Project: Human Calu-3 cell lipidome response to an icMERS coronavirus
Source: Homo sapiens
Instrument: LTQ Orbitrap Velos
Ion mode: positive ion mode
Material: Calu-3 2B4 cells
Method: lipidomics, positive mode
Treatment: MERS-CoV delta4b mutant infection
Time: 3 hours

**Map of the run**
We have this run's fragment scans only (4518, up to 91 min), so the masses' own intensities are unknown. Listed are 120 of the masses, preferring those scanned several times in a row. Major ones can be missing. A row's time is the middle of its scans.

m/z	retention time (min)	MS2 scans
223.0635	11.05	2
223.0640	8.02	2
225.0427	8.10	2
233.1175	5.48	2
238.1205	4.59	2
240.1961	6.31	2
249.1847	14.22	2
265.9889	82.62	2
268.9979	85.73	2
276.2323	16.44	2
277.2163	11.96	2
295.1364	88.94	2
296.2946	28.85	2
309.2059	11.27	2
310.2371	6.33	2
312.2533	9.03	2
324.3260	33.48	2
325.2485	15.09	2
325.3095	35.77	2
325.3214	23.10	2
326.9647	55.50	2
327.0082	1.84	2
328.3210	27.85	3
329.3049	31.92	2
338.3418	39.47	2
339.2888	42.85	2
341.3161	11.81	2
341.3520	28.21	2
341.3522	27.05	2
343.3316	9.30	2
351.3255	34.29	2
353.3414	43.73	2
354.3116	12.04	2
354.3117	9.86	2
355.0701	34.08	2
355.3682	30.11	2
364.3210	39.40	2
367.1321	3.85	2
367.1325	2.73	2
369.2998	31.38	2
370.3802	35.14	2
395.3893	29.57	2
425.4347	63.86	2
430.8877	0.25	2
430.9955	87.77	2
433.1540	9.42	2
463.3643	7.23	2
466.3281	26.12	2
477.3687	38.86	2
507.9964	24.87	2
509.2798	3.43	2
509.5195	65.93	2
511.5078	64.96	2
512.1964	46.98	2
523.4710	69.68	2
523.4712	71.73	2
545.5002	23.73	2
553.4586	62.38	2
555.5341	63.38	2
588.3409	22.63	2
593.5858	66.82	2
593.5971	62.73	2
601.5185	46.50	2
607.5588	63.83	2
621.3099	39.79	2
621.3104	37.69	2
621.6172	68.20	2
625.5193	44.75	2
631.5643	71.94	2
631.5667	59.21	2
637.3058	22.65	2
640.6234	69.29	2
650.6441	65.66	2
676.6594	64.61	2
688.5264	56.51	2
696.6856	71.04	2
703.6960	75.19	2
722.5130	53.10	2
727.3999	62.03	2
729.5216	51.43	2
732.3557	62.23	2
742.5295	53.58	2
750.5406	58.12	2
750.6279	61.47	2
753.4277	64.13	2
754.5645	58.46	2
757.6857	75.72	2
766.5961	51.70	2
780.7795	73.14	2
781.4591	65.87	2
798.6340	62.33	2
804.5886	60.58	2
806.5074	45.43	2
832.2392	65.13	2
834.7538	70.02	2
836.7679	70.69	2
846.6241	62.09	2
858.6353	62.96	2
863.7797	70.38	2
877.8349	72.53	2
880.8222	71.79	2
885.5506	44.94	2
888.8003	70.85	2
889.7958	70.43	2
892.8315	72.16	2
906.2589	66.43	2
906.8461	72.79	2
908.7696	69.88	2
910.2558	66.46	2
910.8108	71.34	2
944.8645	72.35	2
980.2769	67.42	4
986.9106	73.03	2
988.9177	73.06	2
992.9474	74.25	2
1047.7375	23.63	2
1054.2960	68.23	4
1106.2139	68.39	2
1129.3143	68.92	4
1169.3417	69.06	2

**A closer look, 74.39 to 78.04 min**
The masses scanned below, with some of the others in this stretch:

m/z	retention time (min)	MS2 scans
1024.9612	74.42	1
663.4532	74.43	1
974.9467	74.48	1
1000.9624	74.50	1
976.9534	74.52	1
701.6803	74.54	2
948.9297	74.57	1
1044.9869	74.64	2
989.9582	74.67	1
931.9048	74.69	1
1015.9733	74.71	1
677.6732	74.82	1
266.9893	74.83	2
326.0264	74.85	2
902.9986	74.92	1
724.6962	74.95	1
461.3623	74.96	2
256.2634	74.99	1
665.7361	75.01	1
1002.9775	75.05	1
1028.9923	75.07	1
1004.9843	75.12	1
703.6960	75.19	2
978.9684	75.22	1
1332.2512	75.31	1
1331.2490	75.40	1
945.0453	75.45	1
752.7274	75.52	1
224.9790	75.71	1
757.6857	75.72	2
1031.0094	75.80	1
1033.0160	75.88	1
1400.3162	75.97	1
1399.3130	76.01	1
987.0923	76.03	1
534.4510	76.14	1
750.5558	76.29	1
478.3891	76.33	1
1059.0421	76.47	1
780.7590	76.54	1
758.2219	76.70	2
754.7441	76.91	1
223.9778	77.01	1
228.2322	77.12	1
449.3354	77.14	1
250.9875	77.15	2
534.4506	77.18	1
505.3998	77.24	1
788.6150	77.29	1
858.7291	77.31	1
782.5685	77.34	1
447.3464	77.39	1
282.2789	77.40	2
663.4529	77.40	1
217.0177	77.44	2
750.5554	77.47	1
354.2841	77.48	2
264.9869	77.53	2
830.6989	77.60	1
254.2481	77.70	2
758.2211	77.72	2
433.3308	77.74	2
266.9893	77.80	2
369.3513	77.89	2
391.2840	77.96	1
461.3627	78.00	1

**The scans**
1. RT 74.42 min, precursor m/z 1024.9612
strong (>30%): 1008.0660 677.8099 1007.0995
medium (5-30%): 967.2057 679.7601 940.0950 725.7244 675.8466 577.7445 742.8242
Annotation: Ion formula probably C67H126NO5+. This scan alone may not settle the call.

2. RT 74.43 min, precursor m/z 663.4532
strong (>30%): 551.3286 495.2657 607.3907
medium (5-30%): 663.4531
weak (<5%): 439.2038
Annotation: Tentatively Tris(2,4-di-tert-butylphenyl)phosphate, CC(C)(C)c1ccc(OP(=O)(Oc2ccc(C(C)(C)C)cc2C(C)(C)C)Oc2ccc(C(C)(C)C)cc2C(C)(C)C)c(C(C)(C)C)c1 (C42H63O4P, [M+H]+).
Structure candidates for C42H63O4P [M+H]+, most likely first:
Tris(2,4-di-tert-butylphenyl)phosphate, CC(C)(C)c1ccc(OP(=O)(Oc2ccc(C(C)(C)C)cc2C(C)(C)C)Oc2ccc(C(C)(C)C)cc2C(C)(C)C)c(C(C)(C)C)c1 54%
tris(3,5-ditert-butylphenyl) phosphate, CC(C)(C)c1cc(OP(=O)(Oc2cc(C(C)(C)C)cc(C(C)(C)C)c2)Oc2cc(C(C)(C)C)cc(C(C)(C)C)c2)cc(C(C)(C)C)c1 4%
not listed 42%
Assigned peaks:
439.2038 C26H32O4P+
495.2657 C30H40O4P+
551.3286 C34H48O4P+
607.3907 C38H56O4P+ (C4H8 lost)
663.4531 C42H64O4P+ (precursor)

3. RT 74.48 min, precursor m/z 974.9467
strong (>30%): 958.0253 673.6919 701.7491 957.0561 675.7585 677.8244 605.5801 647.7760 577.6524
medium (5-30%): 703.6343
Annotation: Ion formula probably C63H124NO5+. This scan alone may not settle the call.

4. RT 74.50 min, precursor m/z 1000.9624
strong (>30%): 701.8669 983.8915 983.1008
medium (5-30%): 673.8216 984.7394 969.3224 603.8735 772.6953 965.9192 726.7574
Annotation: Ion formula probably C65H126NO5+. This scan alone may not settle the call.

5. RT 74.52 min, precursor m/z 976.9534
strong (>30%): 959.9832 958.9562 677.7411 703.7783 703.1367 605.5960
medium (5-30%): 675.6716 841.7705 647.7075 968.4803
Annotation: Ion formula probably C63H124NO5+. What was isolated is the M+2 isotope of that ion.

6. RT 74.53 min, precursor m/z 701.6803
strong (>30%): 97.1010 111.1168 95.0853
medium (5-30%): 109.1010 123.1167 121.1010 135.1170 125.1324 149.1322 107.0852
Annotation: Ranked ion formulas (unconfirmed): C47H89O3+, score 0.87. Top candidate: [M+H]+ of C47H88O3. If C47H89O3+: fragments: 149.1322 C11H17+, 135.1170 C10H15+, 125.1324 C9H17+, 123.1167 C9H15+, 121.1010 C9H13+, 111.1168 C8H15+, 109.1010 C8H13+, 107.0852 C8H11+, 97.1010 C7H13+, 95.0853 C7H11+.

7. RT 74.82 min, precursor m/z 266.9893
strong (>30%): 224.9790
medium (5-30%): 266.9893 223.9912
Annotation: Likely inorganic or metal-containing ion.

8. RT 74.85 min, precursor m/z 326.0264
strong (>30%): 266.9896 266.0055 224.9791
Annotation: Ranked ion formulas (unconfirmed): C12H12N3O4S2+, score 0.88. Top candidate: [M+H]+ of C12H11N3O4S2. If C12H12N3O4S2+: fragment formulas: 266.9896 C10H7N2O3S2+, 266.0055 C10H8N3O2S2+, 224.9791 C8H5N2O2S2+. Losses from the precursor: C2H4O2 to 266.0055.

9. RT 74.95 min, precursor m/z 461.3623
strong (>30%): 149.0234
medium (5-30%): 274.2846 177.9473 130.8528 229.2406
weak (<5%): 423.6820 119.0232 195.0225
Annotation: Ion formula probably C29H49O4+.
Structure candidates for C29H48O4 [M+H]+, most likely first:
1-O-decyl 2-O-undecyl benzene-1,2-dicarboxylate, CCCCCCCCCCCOC(=O)c1ccccc1C(=O)OCCCCCCCCCC 17%
1-O-decyl 2-O-(9-methyldecyl) benzene-1,2-dicarboxylate, CCCCCCCCCCOC(=O)c1ccccc1C(=O)OCCCCCCCCC(C)C 5%
1-O-hexadecyl 2-O-(3-methylbutyl) benzene-1,2-dicarboxylate, CCCCCCCCCCCCCCCCOC(=O)c1ccccc1C(=O)OCCC(C)C 4%
2-O-hexan-3-yl 1-O-pentadecyl benzene-1,2-dicarboxylate, CCCCCCCCCCCCCCCOC(=O)c1ccccc1C(=O)OC(CC)CCC 3%
2-O-(8-methylnonyl) 1-O-undecyl benzene-1,2-dicarboxylate, CCCCCCCCCCCOC(=O)c1ccccc1C(=O)OCCCCCCCC(C)C 3%
not listed 68%
Assigned peaks:
149.0234 C8H5O3+

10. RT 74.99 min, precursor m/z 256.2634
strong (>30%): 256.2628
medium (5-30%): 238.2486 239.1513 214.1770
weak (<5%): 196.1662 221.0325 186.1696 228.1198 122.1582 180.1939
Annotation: Ion formula probably C16H34NO+.

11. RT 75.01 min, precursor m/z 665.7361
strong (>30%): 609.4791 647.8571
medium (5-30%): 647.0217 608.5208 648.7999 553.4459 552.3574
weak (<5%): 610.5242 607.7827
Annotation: Likely inorganic or metal-containing ion. This scan alone may not settle the call.

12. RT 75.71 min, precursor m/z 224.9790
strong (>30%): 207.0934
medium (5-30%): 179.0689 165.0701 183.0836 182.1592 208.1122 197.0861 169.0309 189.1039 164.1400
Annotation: No confident match or formula.

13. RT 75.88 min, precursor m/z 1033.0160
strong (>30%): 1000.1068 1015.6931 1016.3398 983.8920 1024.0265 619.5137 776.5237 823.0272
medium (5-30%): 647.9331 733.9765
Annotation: Ion formula probably C67H132NO5+. What was isolated is the M+2 isotope of that ion.

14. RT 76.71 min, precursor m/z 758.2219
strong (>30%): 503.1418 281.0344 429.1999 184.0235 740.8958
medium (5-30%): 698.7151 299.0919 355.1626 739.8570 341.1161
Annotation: Likely siloxane background ion. This scan alone may not settle the call.

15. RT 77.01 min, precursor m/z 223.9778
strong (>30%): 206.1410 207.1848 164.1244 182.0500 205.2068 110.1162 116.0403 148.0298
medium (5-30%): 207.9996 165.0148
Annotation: Likely inorganic or metal-containing ion. This scan alone may not settle the call.

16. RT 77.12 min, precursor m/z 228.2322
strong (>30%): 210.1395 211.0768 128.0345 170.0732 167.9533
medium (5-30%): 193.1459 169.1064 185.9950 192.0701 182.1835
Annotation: Ion formula probably C14H30NO+. This scan alone may not settle the call. Much of the strong signal is not assigned to this ion.

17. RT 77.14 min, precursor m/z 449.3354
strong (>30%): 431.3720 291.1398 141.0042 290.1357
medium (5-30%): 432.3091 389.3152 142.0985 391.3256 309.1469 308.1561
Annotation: Losses from the precursor: NH3 to 432.3091, C2H4O2 to 389.3152.

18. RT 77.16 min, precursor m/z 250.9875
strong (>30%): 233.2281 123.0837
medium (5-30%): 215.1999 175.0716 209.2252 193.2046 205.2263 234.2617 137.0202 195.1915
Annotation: Likely inorganic or metal-containing ion. This scan alone may not settle the call.

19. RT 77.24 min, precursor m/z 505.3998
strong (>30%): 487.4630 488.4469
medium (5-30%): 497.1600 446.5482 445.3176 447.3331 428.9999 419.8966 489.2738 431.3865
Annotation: Ion formula probably C30H53N2O4+. This scan alone may not settle the call.

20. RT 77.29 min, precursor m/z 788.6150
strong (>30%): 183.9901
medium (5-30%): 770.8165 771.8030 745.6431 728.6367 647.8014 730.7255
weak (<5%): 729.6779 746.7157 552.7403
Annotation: Ion formula probably C44H87NO8P+. This scan alone may not settle the call. Much of the strong signal is not assigned to this ion.

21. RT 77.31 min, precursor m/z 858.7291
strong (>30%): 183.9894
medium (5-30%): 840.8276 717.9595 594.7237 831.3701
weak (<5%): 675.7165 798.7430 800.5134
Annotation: Ion formula probably C50H101NO7P+. This ion alone may not settle the call.

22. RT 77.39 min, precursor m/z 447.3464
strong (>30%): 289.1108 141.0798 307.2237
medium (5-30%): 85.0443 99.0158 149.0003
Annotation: Ion formula probably C28H47O4+. This scan alone may not settle the call. Much of the strong signal is not assigned to this ion.

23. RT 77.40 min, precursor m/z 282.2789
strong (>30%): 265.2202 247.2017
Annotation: Ion formula C18H36NO+; adduct and structure open. This scan alone may not settle the call. Much of the strong signal is not assigned to this ion.

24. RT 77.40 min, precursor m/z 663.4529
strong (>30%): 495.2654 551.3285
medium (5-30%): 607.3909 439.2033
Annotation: Tentatively Tris(2,4-di-tert-butylphenyl)phosphate, CC(C)(C)c1ccc(OP(=O)(Oc2ccc(C(C)(C)C)cc2C(C)(C)C)Oc2ccc(C(C)(C)C)cc2C(C)(C)C)c(C(C)(C)C)c1 (C42H63O4P, [M+H]+).
Structure candidates for C42H63O4P [M+H]+, most likely first:
Tris(2,4-di-tert-butylphenyl)phosphate, CC(C)(C)c1ccc(OP(=O)(Oc2ccc(C(C)(C)C)cc2C(C)(C)C)Oc2ccc(C(C)(C)C)cc2C(C)(C)C)c(C(C)(C)C)c1 54%
tris(3,5-ditert-butylphenyl) phosphate, CC(C)(C)c1cc(OP(=O)(Oc2cc(C(C)(C)C)cc(C(C)(C)C)c2)Oc2cc(C(C)(C)C)cc(C(C)(C)C)c2)cc(C(C)(C)C)c1 4%
not listed 42%
Assigned peaks:
439.2033 C26H32O4P+
495.2654 C30H40O4P+
551.3285 C34H48O4P+
607.3909 C38H56O4P+ (C4H8 lost)

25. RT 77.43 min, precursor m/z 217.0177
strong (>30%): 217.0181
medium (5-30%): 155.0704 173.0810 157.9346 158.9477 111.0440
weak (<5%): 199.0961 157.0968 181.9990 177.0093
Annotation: Low-mass fragments fit 111.0440 C6H7O2+.

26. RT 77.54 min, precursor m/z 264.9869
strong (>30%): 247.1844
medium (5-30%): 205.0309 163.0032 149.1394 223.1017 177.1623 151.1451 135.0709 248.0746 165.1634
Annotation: No confident match or formula.

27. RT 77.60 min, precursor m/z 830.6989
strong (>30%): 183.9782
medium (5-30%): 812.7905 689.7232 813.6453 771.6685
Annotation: Ion formula probably C48H97NO7P+. This scan alone may not settle the call.

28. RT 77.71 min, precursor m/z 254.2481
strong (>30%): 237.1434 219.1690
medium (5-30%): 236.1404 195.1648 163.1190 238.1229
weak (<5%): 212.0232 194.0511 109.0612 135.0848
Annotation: Ion formula C16H32NO+; adduct and structure open. This scan alone may not settle the call. Much of the strong signal is not assigned to this ion.

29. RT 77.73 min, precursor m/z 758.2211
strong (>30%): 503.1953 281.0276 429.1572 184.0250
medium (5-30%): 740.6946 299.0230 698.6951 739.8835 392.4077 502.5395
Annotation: Likely siloxane background ion. This scan alone may not settle the call.

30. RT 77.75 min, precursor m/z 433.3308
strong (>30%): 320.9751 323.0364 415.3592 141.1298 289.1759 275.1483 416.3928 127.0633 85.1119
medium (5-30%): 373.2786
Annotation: Ion formula probably C27H45O4+. Much of the strong signal is not assigned to this ion.

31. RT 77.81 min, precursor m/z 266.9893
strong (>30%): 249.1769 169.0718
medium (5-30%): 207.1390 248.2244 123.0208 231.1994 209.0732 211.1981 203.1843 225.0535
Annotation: Likely inorganic or metal-containing ion. This scan alone may not settle the call.

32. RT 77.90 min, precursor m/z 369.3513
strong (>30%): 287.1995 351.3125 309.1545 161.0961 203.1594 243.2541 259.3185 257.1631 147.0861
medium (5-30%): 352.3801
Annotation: Ion formula C27H45+; adduct and structure open. This scan alone may not settle the call. Much of the strong signal is not assigned to this ion.

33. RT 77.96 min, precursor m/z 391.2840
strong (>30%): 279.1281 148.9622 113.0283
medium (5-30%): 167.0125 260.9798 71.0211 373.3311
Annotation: Ion formula probably C24H39O4+. This scan alone may not settle the call. Much of the strong signal is not assigned to this ion.

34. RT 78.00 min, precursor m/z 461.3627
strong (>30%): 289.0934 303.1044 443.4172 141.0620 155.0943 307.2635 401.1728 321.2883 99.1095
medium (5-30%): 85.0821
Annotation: Ion formula probably C29H49O4+. This scan alone may not settle the call. Much of the strong signal is not assigned to this ion.

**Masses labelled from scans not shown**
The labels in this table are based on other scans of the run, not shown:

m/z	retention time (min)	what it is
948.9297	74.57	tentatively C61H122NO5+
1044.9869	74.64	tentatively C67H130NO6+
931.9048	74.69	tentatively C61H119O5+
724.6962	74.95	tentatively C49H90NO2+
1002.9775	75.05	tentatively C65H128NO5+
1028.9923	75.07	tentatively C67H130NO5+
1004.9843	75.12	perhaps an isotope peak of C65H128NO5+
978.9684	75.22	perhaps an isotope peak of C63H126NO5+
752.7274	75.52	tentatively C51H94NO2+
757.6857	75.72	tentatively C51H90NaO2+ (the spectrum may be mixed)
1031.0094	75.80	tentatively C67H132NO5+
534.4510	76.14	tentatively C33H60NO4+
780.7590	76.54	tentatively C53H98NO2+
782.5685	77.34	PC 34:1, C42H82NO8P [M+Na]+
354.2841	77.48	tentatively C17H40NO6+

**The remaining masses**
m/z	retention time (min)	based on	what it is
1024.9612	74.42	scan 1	tentatively C67H126NO5+
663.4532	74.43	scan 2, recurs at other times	tentatively Tris(2,4-di-tert-butylphenyl)phosphate, C42H63O4P [M+H]+, usually a lab contaminant (perhaps background, or a peak's tail)
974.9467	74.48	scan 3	tentatively C63H124NO5+
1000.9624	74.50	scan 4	tentatively C65H126NO5+
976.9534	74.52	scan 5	perhaps an isotope peak of C63H124NO5+
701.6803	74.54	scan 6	unknown
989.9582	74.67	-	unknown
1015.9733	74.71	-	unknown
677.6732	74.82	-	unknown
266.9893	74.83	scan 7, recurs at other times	probably an inorganic or metal-containing ion (perhaps background, or a peak's tail)
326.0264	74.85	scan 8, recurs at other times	unknown (perhaps background, or a peak's tail)
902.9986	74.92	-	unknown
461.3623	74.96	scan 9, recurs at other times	tentatively C29H49O4+ (perhaps background, or a peak's tail)
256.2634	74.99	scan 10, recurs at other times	tentatively C16H34NO+ (perhaps background, or a peak's tail)
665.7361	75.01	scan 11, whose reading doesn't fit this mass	unknown
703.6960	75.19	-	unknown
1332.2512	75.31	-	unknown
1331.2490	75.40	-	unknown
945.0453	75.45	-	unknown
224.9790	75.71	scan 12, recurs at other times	unknown (perhaps background, or a peak's tail)
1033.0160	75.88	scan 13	perhaps an isotope peak of C67H132NO5+
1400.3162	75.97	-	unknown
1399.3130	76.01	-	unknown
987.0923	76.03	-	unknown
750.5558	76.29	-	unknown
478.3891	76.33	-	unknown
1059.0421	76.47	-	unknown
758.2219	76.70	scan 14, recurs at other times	probably a siloxane background ion (perhaps background, or a peak's tail)
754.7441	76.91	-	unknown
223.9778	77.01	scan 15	probably an inorganic or metal-containing ion
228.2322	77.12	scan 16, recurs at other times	tentatively C14H30NO+ (the spectrum may be mixed) (perhaps background, or a peak's tail)
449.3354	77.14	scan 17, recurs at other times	unknown (perhaps background, or a peak's tail)
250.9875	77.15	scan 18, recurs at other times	probably an inorganic or metal-containing ion (perhaps background, or a peak's tail)
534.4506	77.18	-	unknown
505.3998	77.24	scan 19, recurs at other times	tentatively C30H53N2O4+ (perhaps background, or a peak's tail)
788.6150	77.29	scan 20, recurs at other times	tentatively C44H87NO8P+ (the spectrum may be mixed) (perhaps background, or a peak's tail)
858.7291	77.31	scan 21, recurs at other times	tentatively C50H101NO7P+ (perhaps background, or a peak's tail)
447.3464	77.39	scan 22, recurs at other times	tentatively C28H47O4+ (the spectrum may be mixed) (perhaps background, or a peak's tail)
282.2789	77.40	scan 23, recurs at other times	probably C18H36NO+ (the spectrum may be mixed) (perhaps background, or a peak's tail)
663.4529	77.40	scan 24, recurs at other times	tentatively Tris(2,4-di-tert-butylphenyl)phosphate, C42H63O4P [M+H]+, usually a lab contaminant (perhaps background, or a peak's tail)
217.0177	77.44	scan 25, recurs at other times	unknown (perhaps background, or a peak's tail)
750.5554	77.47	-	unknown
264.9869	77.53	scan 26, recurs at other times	unknown (perhaps background, or a peak's tail)
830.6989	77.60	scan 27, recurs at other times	tentatively C48H97NO7P+ (perhaps background, or a peak's tail)
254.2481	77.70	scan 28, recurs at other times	probably C16H32NO+ (the spectrum may be mixed) (perhaps background, or a peak's tail)
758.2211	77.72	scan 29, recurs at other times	probably a siloxane background ion (perhaps background, or a peak's tail)
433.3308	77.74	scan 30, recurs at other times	tentatively C27H45O4+ (the spectrum may be mixed) (perhaps background, or a peak's tail)
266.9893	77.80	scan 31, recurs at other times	probably an inorganic or metal-containing ion (perhaps background, or a peak's tail)
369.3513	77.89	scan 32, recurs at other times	probably C27H45+ (the spectrum may be mixed) (perhaps background, or a peak's tail)
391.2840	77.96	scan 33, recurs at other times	tentatively C24H39O4+ (the spectrum may be mixed) (perhaps background, or a peak's tail)
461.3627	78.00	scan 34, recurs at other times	tentatively C29H49O4+ (the spectrum may be mixed) (perhaps background, or a peak's tail)